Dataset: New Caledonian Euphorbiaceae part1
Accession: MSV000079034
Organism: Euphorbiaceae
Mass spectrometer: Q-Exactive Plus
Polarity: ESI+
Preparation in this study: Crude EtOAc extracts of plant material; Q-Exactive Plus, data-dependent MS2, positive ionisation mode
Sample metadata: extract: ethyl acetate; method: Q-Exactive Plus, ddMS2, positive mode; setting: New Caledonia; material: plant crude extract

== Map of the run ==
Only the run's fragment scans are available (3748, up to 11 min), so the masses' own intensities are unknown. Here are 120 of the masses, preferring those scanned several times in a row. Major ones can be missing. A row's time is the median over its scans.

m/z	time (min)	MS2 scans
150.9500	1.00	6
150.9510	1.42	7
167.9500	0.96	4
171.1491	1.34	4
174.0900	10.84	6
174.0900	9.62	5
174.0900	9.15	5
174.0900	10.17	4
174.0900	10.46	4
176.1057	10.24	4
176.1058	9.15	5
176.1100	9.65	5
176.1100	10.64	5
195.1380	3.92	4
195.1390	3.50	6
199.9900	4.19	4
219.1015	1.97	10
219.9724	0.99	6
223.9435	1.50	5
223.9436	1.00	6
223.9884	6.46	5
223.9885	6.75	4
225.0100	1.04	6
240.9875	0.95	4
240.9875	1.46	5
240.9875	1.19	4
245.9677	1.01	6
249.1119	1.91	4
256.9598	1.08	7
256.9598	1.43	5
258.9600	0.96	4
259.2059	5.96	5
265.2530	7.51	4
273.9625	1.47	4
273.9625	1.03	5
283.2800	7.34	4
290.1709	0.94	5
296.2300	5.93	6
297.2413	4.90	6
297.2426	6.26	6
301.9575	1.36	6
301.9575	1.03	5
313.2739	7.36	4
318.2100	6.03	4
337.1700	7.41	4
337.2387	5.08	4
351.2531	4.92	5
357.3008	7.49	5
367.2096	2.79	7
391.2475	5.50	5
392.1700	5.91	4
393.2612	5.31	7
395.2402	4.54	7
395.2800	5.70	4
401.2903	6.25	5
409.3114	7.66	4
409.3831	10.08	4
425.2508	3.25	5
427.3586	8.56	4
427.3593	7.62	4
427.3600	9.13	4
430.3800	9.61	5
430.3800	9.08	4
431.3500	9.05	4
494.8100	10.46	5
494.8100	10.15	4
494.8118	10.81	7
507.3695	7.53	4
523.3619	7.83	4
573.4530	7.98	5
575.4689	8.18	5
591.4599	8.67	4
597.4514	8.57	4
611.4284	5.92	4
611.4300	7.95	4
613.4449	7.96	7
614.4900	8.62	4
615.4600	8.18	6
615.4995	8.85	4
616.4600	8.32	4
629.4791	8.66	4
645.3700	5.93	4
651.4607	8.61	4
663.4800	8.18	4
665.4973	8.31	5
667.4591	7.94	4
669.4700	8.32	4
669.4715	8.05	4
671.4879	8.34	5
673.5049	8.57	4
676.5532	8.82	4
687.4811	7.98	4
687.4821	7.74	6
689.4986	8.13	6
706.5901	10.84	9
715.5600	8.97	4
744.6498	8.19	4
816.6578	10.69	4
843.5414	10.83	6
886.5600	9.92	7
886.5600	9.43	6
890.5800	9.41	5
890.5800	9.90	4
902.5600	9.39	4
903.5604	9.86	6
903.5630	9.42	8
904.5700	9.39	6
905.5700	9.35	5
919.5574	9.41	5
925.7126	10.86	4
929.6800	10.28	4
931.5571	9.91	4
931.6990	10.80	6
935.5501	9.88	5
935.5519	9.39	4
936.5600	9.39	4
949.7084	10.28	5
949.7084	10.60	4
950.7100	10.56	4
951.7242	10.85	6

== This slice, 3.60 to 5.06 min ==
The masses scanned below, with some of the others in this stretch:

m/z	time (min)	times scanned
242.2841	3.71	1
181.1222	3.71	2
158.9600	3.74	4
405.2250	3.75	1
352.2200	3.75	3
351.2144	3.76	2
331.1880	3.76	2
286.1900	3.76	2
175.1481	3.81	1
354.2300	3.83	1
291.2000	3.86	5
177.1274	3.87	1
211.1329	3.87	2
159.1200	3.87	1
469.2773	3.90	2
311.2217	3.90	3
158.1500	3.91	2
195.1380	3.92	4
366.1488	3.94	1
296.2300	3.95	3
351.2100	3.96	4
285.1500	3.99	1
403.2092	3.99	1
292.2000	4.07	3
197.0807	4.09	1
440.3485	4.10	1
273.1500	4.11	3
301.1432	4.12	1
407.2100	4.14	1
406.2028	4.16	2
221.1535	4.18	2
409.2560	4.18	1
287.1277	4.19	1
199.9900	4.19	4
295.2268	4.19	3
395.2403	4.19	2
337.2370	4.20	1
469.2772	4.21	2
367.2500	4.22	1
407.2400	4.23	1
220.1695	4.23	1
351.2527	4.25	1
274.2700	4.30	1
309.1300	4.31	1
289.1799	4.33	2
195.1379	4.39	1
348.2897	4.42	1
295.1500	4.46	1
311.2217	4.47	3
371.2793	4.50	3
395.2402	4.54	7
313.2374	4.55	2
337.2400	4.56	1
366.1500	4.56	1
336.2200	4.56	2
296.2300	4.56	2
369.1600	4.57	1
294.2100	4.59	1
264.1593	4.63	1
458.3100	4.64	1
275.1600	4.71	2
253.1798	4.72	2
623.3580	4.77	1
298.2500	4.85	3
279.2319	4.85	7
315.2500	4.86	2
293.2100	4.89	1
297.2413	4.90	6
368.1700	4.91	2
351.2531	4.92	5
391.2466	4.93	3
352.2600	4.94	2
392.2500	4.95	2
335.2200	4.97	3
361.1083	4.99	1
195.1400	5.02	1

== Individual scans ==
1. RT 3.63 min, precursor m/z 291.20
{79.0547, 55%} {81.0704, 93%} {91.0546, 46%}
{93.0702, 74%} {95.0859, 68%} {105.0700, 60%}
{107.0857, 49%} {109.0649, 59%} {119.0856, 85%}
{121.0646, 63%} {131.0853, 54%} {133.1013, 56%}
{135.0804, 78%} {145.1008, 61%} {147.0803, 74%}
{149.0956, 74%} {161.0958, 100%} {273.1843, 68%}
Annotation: By mass alone: 91.0546 C7H7+, 81.0704 C6H9+, 79.0547 C6H7+. Possible markers: 91.0546 (benzyl or tropylium). Formula: undetermined. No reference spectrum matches.

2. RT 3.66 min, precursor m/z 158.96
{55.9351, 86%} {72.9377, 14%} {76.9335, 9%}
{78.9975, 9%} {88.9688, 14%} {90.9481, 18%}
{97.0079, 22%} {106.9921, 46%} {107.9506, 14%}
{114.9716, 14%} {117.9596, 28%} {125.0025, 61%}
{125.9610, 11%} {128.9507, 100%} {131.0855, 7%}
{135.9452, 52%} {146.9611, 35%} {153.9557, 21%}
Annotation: Reads as inorganic or metal-containing ion. (p = 0.80)

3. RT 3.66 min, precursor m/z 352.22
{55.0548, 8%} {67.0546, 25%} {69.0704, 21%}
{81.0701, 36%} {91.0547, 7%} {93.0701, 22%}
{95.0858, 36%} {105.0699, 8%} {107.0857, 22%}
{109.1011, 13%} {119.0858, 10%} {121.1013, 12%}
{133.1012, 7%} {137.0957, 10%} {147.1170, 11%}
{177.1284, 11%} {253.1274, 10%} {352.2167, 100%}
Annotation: Best ion formula, uncertain: C20H31O5+. The selected precursor is its M+1 isotope peak. (p = 0.75)

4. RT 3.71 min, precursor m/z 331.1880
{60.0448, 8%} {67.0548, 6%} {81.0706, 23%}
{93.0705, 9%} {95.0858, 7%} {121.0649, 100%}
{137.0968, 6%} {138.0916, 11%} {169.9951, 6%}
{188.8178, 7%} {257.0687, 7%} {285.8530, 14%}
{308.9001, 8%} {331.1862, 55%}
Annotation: By mass alone: 138.0916 C8H12NO+, 137.0968 C9H13O+, 95.0858 C7H11+, 93.0705 C7H9+, 81.0706 C6H9+, 67.0548 C5H7+, 60.0448 C2H6NO+. Formula: undetermined. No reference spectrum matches.

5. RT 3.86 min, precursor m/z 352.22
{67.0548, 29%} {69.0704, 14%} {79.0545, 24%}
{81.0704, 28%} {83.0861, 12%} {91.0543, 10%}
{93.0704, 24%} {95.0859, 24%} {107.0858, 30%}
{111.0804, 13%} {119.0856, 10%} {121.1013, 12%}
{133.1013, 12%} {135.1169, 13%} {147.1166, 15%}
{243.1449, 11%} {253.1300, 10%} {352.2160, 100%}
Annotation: Best ion formula, uncertain: C20H31O5+. The selected precursor is its M+1 isotope peak. (p = 0.88)

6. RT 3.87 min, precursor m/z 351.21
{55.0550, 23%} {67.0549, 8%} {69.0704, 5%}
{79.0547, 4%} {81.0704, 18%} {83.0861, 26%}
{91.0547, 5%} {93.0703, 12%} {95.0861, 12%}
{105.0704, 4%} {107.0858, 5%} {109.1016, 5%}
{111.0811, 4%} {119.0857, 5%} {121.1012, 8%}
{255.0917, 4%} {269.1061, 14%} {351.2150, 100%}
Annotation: By mass alone: 119.0857 C9H11+, 111.0811 C7H11O+, 109.1016 C8H13+, 107.0858 C8H11+, 105.0704 C8H9+, 95.0861 C7H11+, 93.0703 C7H9+, 91.0547 C7H7+, 83.0861 C6H11+, 81.0704 C6H9+, 79.0547 C6H7+, 69.0704 C5H9+, 67.0549 C5H7+, 55.0550 C4H7+. Possible markers: 91.0547 (benzyl or tropylium). Formula: undetermined. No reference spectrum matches.

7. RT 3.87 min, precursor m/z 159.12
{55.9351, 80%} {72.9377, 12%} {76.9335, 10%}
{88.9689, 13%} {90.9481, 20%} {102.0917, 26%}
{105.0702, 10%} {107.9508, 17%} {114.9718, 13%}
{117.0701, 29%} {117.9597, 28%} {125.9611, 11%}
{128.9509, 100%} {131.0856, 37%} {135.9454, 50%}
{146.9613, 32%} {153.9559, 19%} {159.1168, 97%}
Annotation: Formula: undetermined. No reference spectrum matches.

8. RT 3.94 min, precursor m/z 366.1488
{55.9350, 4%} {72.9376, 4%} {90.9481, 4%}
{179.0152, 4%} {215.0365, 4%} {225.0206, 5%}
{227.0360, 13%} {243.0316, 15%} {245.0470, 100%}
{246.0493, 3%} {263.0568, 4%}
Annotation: Formula: undetermined. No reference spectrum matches.

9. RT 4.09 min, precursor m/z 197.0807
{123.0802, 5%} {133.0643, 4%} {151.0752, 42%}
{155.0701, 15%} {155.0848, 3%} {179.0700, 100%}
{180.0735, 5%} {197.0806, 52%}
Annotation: Neutral formula C10H12O4 ([M+H]+); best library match Xanthoxylin, SMILES COc1cc(O)c(C(C)=O)c(OC)c1. Compound class: Organic oxygen compounds / Organooxygen compounds.
Peak assignments:
  123.0802 = C8H11O+ loss of C2H2O3
  133.0643 = C9H9O+ loss of CH2O2 + H2O
  151.0752 = C9H11O2+ loss of CH2O2
  155.0701 = C8H11O3+ loss of C2H2O
  179.0700 = C10H11O3+ loss of H2O
  197.0806 = precursor

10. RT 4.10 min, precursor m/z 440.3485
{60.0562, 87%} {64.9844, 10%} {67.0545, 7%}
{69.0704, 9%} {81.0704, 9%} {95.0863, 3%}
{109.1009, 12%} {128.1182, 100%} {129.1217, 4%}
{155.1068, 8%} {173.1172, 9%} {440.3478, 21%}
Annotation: By mass alone: 128.1182 C6H14N3+, 109.1009 C8H13+, 81.0704 C6H9+, 69.0704 C5H9+, 67.0545 C5H7+. Formula: undetermined. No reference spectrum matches.

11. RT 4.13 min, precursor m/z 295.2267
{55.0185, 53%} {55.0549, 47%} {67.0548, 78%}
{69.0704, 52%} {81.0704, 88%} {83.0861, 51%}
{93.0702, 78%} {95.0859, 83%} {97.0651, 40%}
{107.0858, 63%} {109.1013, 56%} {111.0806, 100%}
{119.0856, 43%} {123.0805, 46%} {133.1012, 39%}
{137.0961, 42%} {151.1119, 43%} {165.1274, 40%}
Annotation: Best formula C18H30O3 as [M+H]+; not identified further.
Peak assignments:
  55.0185 = C3H3O+
  55.0549 = C4H7+
  67.0548 = C5H7+
  69.0704 = C5H9+
  81.0704 = C6H9+
  83.0861 = C6H11+
  93.0702 = C7H9+
  95.0859 = C7H11+
  97.0651 = C6H9O+
  107.0858 = C8H11+
  109.1013 = C8H13+
  111.0806 = C7H11O+
  119.0856 = C9H11+
  123.0805 = C8H11O+
  137.0961 = C9H13O+
  151.1119 = C10H15O+
  165.1274 = C11H17O+

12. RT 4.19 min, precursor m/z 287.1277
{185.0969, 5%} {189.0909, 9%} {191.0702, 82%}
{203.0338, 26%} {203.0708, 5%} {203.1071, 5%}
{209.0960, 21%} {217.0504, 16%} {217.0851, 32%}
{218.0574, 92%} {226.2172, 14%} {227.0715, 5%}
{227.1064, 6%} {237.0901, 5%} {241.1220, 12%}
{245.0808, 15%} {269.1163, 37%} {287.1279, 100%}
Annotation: Formula: undetermined. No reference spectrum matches.

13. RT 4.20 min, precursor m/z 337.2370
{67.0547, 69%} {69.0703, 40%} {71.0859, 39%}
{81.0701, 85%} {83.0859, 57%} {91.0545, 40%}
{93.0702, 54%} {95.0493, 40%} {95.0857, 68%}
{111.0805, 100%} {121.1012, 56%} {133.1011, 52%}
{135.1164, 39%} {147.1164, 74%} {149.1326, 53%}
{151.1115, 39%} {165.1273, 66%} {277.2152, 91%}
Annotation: By mass alone: 149.1326 C11H17+, 147.1164 C11H15+, 95.0857 C7H11+, 95.0493 C6H7O+, 93.0702 C7H9+, 91.0545 C7H7+, 83.0859 C6H11+, 81.0701 C6H9+, 71.0859 C5H11+, 69.0703 C5H9+, 67.0547 C5H7+. Possible markers: 91.0545 (benzyl or tropylium). Formula: undetermined. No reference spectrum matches.

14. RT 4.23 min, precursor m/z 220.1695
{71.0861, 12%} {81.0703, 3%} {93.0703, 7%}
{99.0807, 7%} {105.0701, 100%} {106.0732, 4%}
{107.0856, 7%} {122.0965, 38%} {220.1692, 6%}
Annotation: C14H21NO, seen as [M+H]+. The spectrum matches Phenylethylamide 219.2, CCCCCC(=O)NCCc1ccccc1 (MSI level 2).
Peak assignments:
  81.0703 = C6H9+
  93.0703 = C7H9+
  99.0807 = C6H11O+
  105.0701 = C8H9+
  107.0856 = C8H11+
  122.0965 = C8H12N+ loss of C6H10O
  220.1692 = precursor

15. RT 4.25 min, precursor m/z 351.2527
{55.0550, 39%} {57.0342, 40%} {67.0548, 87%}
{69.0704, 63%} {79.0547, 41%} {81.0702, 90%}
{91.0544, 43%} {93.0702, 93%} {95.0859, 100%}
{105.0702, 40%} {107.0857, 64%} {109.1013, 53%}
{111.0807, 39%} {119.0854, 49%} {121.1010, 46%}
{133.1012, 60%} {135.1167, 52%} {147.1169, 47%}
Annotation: C21H34O4, [M+H]+: 10-Gingerol or an isomer (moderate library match). CCCCCCCCCC(O)CC(=O)CCc1ccc(O)c(OC)c1 Chain, branch and double-bond positions are not determined.
Peak assignments:
  55.0550 = C4H7+
  57.0342 = C3H5O+
  67.0548 = C5H7+
  69.0704 = C5H9+
  79.0547 = C6H7+
  81.0702 = C6H9+
  91.0544 = C7H7+
  93.0702 = C7H9+
  95.0859 = C7H11+
  105.0702 = C8H9+
  107.0857 = C8H11+
  109.1013 = C8H13+
  119.0854 = C9H11+
  147.1169 = C11H15+

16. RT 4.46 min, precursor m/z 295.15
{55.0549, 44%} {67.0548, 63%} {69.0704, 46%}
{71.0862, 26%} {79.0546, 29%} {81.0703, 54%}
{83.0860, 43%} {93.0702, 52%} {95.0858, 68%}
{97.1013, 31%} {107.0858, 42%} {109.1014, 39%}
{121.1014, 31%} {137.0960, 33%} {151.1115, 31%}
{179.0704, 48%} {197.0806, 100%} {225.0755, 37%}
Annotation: By mass alone: 109.1014 C8H13+, 107.0858 C8H11+, 97.1013 C7H13+, 95.0858 C7H11+, 93.0702 C7H9+, 83.0860 C6H11+, 81.0703 C6H9+, 79.0546 C6H7+, 71.0862 C5H11+, 69.0704 C5H9+, 67.0548 C5H7+, 55.0549 C4H7+. Formula: undetermined. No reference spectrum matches.

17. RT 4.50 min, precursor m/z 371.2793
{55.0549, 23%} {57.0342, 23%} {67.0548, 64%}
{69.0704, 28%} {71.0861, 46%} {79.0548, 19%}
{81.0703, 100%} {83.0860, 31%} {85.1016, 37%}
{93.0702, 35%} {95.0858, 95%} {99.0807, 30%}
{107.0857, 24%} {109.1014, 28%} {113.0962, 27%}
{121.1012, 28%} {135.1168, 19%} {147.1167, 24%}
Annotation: By mass alone: 147.1167 C11H15+, 109.1014 C8H13+, 107.0857 C8H11+, 99.0807 C6H11O+, 95.0858 C7H11+, 93.0702 C7H9+, 85.1016 C6H13+, 83.0860 C6H11+, 81.0703 C6H9+, 79.0548 C6H7+, 71.0861 C5H11+, 69.0704 C5H9+, 67.0548 C5H7+, 57.0342 C3H5O+, 55.0549 C4H7+. Formula: undetermined. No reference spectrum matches.

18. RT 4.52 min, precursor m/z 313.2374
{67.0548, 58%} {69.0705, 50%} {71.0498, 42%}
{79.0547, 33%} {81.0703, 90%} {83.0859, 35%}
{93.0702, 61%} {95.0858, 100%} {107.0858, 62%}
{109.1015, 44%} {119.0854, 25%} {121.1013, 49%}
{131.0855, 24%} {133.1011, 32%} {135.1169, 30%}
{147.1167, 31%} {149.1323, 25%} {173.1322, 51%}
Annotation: [M+H]+ of C18H32O4. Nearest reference: FA 18:2;O2; the fit is partial. The places of the oxygens and of any double bond are not determined. (fatty acid).
Peak assignments:
  67.0548 = C5H7+
  69.0705 = C5H9+
  81.0703 = C6H9+
  83.0859 = C6H11+
  93.0702 = C7H9+
  95.0858 = C7H11+
  107.0858 = C8H11+
  109.1015 = C8H13+
  131.0855 = C10H11+
  147.1167 = C11H15+
  149.1323 = C11H17+

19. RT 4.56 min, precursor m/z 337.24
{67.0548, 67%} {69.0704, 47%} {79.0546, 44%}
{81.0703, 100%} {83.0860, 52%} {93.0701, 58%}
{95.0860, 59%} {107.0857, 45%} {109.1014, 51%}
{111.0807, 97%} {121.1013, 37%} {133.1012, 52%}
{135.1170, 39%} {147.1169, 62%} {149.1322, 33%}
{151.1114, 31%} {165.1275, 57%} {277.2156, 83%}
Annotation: By mass alone: 149.1322 C11H17+, 147.1169 C11H15+, 111.0807 C7H11O+, 109.1014 C8H13+, 107.0857 C8H11+, 95.0860 C7H11+, 93.0701 C7H9+, 83.0860 C6H11+, 81.0703 C6H9+, 79.0546 C6H7+, 69.0704 C5H9+, 67.0548 C5H7+. Formula: undetermined. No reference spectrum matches.

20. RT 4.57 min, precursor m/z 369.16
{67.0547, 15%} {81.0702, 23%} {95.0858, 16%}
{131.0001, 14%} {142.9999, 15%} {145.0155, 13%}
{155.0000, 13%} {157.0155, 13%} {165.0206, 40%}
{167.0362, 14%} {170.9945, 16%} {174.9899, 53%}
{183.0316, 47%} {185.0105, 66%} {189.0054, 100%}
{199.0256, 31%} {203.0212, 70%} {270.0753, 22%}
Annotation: By mass alone: 95.0858 C7H11+, 81.0702 C6H9+, 67.0547 C5H7+. Formula: undetermined. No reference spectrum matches.

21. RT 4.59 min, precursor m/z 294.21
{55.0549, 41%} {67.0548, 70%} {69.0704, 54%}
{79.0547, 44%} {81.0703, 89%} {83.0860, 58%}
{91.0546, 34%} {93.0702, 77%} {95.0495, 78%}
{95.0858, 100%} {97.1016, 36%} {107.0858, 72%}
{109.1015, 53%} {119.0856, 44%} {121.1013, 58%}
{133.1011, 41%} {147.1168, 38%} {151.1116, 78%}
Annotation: By mass alone: 93.0702 C7H9+, 91.0546 C7H7+, 83.0860 C6H11+, 81.0703 C6H9+, 79.0547 C6H7+, 69.0704 C5H9+, 67.0548 C5H7+, 55.0549 C4H7+. Possible markers: 91.0546 (benzyl or tropylium). Formula: undetermined. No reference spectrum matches.

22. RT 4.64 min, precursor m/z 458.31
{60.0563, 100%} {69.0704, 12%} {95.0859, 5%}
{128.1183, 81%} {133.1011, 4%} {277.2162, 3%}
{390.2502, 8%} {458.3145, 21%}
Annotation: By mass alone: 128.1183 C6H14N3+, 69.0704 C5H9+. Formula: undetermined. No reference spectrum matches.

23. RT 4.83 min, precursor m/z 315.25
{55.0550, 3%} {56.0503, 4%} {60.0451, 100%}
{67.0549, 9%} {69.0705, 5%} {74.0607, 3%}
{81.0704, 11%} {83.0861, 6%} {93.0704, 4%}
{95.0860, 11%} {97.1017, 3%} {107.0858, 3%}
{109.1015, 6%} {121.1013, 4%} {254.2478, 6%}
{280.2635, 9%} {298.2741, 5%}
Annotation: By mass alone: 109.1015 C8H13+, 95.0860 C7H11+, 83.0861 C6H11+, 81.0704 C6H9+, 69.0705 C5H9+, 67.0549 C5H7+, 60.0451 C2H6NO+. Formula: undetermined. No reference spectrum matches.

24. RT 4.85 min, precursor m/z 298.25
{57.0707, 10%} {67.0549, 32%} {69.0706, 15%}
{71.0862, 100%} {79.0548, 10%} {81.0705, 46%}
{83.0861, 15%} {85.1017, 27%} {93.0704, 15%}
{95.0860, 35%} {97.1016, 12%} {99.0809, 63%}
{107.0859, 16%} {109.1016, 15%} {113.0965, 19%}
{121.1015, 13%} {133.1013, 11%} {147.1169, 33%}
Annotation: By mass alone: 147.1169 C11H15+, 113.0965 C7H13O+, 109.1016 C8H13+, 107.0859 C8H11+, 99.0809 C6H11O+, 97.1016 C7H13+, 95.0860 C7H11+, 93.0704 C7H9+, 85.1017 C6H13+, 83.0861 C6H11+, 81.0705 C6H9+, 79.0548 C6H7+, 71.0862 C5H11+, 69.0706 C5H9+, 67.0549 C5H7+, 57.0707 C4H9+. Formula: undetermined. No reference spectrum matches.

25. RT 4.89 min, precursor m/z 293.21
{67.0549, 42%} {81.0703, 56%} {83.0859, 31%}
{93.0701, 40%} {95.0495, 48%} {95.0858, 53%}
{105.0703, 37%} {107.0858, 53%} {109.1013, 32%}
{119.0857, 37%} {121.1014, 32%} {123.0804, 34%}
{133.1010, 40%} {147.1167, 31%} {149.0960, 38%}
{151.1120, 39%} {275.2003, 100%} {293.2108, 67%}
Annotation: C18H32O5, seen as [M+H-2H2O]+: FA 18:2;O3. Compound class: fatty acid.
Peak assignments:
  67.0549 = C5H7+
  81.0703 = C6H9+
  83.0859 = C6H11+
  93.0701 = C7H9+
  95.0495 = C6H7O+
  95.0858 = C7H11+
  105.0703 = C8H9+
  107.0858 = C8H11+
  109.1013 = C8H13+
  119.0857 = C9H11+
  123.0804 = C8H11O+
  147.1167 = C11H15+
  149.0960 = C10H13O+
  151.1120 = C10H15O+
  275.2003 = C18H27O2+ loss of H2O
  293.2108 = precursor

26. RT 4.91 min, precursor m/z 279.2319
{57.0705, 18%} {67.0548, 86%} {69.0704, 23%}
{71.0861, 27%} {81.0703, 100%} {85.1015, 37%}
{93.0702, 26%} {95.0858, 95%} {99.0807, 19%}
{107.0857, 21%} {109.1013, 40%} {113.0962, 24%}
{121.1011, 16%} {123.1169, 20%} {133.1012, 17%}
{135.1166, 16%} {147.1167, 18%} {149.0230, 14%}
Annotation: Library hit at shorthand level: FA 18:2;O | C18H32O3 | [M+H-H2O]+. (fatty acid).
Peak assignments:
  57.0705 = C4H9+
  67.0548 = C5H7+
  69.0704 = C5H9+
  71.0861 = C5H11+
  81.0703 = C6H9+
  85.1015 = C6H13+
  93.0702 = C7H9+
  95.0858 = C7H11+
  99.0807 = C6H11O+
  107.0857 = C8H11+
  109.1013 = C8H13+
  113.0962 = C7H13O+
  123.1169 = C9H15+
  147.1167 = C11H15+

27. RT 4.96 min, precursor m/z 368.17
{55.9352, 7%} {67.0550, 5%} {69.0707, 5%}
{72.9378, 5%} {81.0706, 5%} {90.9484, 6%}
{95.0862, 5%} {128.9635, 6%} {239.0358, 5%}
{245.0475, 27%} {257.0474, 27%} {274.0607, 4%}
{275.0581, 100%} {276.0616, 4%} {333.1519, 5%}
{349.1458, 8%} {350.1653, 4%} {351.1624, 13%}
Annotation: By mass alone: 81.0706 C6H9+, 69.0707 C5H9+, 67.0550 C5H7+. Formula: undetermined. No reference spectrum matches.

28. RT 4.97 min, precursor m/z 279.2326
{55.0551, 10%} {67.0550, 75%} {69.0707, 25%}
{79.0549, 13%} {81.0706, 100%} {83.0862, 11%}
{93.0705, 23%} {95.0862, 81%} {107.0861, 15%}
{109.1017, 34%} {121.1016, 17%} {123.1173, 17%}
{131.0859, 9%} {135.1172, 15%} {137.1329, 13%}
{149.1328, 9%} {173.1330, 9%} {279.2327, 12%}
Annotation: C18H32O3, seen as [M+H-H2O]+: FA 18:2;O.
Peak assignments:
  55.0551 = C4H7+
  67.0550 = C5H7+
  69.0707 = C5H9+
  79.0549 = C6H7+
  81.0706 = C6H9+
  83.0862 = C6H11+
  93.0705 = C7H9+
  95.0862 = C7H11+
  107.0861 = C8H11+
  109.1017 = C8H13+
  123.1173 = C9H15+
  131.0859 = C10H11+
  137.1329 = C10H17+
  149.1328 = C11H17+
  279.2327 = precursor

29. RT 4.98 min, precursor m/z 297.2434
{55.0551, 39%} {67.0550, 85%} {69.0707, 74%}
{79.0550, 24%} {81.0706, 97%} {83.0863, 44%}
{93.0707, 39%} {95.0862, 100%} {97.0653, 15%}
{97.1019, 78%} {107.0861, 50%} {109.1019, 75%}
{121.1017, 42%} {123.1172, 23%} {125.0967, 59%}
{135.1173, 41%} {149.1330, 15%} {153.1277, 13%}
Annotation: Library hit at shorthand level: FA 18:2;O | C18H32O3 | [M+H]+. Compound class: fatty acid.
Peak assignments:
  55.0551 = C4H7+
  67.0550 = C5H7+
  69.0707 = C5H9+
  79.0550 = C6H7+
  81.0706 = C6H9+
  83.0863 = C6H11+
  93.0707 = C7H9+
  95.0862 = C7H11+
  97.0653 = C6H9O+
  97.1019 = C7H13+
  107.0861 = C8H11+
  109.1019 = C8H13+
  123.1172 = C9H15+
  125.0967 = C8H13O+
  149.1330 = C11H17+
  153.1277 = C10H17O+

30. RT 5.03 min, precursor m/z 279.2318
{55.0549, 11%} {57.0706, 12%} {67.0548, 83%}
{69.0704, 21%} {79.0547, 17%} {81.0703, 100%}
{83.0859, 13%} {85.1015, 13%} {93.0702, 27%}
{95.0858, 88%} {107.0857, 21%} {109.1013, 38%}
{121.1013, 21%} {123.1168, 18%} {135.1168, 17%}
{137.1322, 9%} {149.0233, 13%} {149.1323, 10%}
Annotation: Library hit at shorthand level: FA 18:2;O | C18H32O3 | [M+H-H2O]+. Class: fatty acid.
Peak assignments:
  55.0549 = C4H7+
  57.0706 = C4H9+
  67.0548 = C5H7+
  69.0704 = C5H9+
  79.0547 = C6H7+
  81.0703 = C6H9+
  83.0859 = C6H11+
  85.1015 = C6H13+
  93.0702 = C7H9+
  95.0858 = C7H11+
  107.0857 = C8H11+
  109.1013 = C8H13+
  123.1168 = C9H15+
  137.1322 = C10H17+
  149.1323 = C11H17+

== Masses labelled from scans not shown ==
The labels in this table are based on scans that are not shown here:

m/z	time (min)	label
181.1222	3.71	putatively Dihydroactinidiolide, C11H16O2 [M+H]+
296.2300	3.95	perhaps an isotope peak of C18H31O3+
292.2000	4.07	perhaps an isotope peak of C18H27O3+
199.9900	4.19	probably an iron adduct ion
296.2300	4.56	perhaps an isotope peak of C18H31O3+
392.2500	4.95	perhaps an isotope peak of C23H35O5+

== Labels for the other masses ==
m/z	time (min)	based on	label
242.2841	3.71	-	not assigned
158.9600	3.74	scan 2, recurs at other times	probably an inorganic or metal-containing ion (perhaps background, or a peak's tail)
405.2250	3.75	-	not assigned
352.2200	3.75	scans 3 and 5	perhaps an isotope peak of C20H31O5+
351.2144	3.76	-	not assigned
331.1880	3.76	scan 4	not assigned
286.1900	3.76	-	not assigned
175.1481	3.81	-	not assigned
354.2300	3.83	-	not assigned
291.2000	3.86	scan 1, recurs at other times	not assigned (perhaps background, or a peak's tail)
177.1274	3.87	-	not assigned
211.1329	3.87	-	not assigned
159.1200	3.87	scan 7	not assigned
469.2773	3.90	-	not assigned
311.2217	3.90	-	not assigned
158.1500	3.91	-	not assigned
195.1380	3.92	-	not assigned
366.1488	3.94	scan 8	not assigned
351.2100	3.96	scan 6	not assigned
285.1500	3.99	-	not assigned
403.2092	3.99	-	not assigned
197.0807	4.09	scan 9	putatively Xanthoxylin, C10H12O4 [M+H]+
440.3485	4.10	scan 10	not assigned
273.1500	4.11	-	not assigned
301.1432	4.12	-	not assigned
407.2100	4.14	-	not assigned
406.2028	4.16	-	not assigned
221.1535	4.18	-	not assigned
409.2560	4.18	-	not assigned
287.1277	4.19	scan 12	not assigned
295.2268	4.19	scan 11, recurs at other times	probably C18H30O3 [M+H]+ (perhaps background, or a peak's tail)
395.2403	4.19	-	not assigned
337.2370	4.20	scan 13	not assigned
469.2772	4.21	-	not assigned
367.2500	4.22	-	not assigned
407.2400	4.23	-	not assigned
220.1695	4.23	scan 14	putatively Phenylethylamide 219.2, C14H21NO [M+H]+
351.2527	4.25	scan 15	tentatively 10-Gingerol or an isomer, C21H34O4 [M+H]+
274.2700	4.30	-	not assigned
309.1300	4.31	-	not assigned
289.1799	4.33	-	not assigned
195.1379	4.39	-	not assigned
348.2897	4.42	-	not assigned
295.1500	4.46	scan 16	not assigned
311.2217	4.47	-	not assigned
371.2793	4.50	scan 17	not assigned
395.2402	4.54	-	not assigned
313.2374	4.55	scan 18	tentatively FA 18:2;O2 or an isomer, C18H32O4 [M+H]+
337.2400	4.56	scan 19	not assigned
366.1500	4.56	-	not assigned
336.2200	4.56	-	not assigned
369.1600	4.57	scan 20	not assigned
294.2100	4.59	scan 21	not assigned
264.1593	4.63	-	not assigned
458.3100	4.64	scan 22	not assigned
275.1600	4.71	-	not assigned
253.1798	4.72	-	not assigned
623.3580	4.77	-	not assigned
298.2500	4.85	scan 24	not assigned
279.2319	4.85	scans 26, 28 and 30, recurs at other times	putatively FA 18:2;O, C18H32O3 [M+H-H2O]+ (perhaps background, or a peak's tail)
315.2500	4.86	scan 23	not assigned
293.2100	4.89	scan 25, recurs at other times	putatively FA 18:2;O3, C18H32O5 [M+H-2H2O]+ (perhaps background, or a peak's tail)
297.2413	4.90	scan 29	putatively FA 18:2;O, C18H32O3 [M+H]+
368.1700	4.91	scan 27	not assigned
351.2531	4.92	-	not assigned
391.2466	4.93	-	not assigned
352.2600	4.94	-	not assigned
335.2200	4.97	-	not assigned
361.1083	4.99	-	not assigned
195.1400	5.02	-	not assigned